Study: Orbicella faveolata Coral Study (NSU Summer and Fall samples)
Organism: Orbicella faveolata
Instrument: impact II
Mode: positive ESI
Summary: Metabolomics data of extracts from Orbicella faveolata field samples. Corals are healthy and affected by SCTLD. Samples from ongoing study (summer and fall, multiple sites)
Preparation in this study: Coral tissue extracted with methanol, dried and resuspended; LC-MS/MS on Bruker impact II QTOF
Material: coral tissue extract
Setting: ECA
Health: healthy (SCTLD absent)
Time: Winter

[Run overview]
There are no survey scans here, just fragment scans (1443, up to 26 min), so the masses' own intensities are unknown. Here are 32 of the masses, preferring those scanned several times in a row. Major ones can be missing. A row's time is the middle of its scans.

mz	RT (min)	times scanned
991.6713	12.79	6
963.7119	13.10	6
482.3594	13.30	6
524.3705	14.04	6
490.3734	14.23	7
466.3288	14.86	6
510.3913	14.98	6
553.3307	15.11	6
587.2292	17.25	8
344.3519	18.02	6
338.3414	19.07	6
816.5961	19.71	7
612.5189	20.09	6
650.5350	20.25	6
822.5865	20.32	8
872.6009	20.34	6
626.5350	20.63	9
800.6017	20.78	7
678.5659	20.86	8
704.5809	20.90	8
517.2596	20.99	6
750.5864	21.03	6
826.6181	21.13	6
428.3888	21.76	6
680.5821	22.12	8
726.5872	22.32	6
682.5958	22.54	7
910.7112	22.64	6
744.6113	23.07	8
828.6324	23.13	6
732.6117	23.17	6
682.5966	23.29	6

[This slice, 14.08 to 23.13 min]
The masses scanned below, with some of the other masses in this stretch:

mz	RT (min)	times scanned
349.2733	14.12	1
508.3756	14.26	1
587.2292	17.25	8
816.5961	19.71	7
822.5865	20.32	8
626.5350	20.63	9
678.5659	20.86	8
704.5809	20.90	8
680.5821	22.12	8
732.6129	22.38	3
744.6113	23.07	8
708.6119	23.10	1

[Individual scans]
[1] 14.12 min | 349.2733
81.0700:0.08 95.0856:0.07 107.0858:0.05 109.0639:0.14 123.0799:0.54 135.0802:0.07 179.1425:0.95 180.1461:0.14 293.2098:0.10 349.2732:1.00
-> C22H37O3+; most likely C22H36O3 as [M+H]+. No structure assigned. Confidence 0.94.
Structure candidates for C22H36O3 [M+H]+, most likely first: 12,15-Epoxy-13,14-dimethyleicosa-10,12,14-trienoic acid, CCCCCc1oc(C=CCCCCCCCCC(=O)O)c(C)c1C (0.50); 10-(4-octylfuran-3-yl)dec-8-enoic acid, CCCCCCCCc1cocc1CC=CCCCCCCC(=O)O (0.04); not listed (0.46)
Peak assignments: 349.2732 precursor; 293.2098 C18H29O3+ loss of C4H8; 179.1425 C12H19O+; 135.0802 C9H11O+; 123.0799 C8H11O+; 109.0639 C7H9O+; 107.0858 C8H11+; 95.0856 C7H11+; 81.0700 C6H9+

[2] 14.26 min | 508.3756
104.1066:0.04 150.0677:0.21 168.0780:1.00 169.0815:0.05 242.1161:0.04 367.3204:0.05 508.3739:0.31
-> Ion formula C26H55NO6P+; adduct and structure open. Confidence 0.99. Class: Glycerophospholipids.
Structure candidates for C26H54NO6P [M+H]+, most likely first: CCCCCCCCCCCCCCCCCC(=O)OCC(O)COP(=O)([O-])CC[N+](C)(C)C (in silico) (0.14); CCCCCCCCCCCCCCCCOCC(COP(=O)([O-])CC[N+](C)(C)C)OC(C)=O (0.04); not listed (0.82)
Peak assignments: 508.3739 precursor; 367.3204 C23H43O3+; 168.0780 C5H15NO3P+; 104.1066 C5H14NO+

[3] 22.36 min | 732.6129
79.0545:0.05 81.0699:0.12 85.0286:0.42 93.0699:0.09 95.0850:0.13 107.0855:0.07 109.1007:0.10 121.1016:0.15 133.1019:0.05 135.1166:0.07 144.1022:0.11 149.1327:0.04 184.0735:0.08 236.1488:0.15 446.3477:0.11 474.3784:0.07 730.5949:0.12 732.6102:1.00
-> Formula only (level 4): ion C45H82NO6+; adduct uncertain.
Peak assignments: 732.6102 precursor; 474.3784 C26H52NO6+; 446.3477 C24H48NO6+; 236.1488 C10H22NO5+; 149.1327 C11H17+; 135.1166 C10H15+; 133.1019 C10H13+; 121.1016 C9H13+; 109.1007 C8H13+; 107.0855 C8H11+; 95.0850 C7H11+; 93.0699 C7H9+; 85.0286 C4H5O2+; 81.0699 C6H9+; 79.0545 C6H7+

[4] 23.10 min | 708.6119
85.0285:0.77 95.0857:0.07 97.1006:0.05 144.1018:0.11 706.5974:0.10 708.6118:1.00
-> Level 4: C43H82NO6+.
Peak assignments: 708.6118 precursor; 97.1006 C7H13+; 95.0857 C7H11+; 85.0285 C4H5O2+

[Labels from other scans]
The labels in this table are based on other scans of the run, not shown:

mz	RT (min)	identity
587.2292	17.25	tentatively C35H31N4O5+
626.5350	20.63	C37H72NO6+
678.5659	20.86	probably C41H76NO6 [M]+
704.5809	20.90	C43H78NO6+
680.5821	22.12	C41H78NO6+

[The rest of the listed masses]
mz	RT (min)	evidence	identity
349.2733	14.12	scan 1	probably C22H36O3 [M+H]+
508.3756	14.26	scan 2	C26H55NO6P+
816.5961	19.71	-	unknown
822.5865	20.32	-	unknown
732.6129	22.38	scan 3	C45H82NO6+
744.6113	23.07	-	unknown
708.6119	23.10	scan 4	C43H82NO6+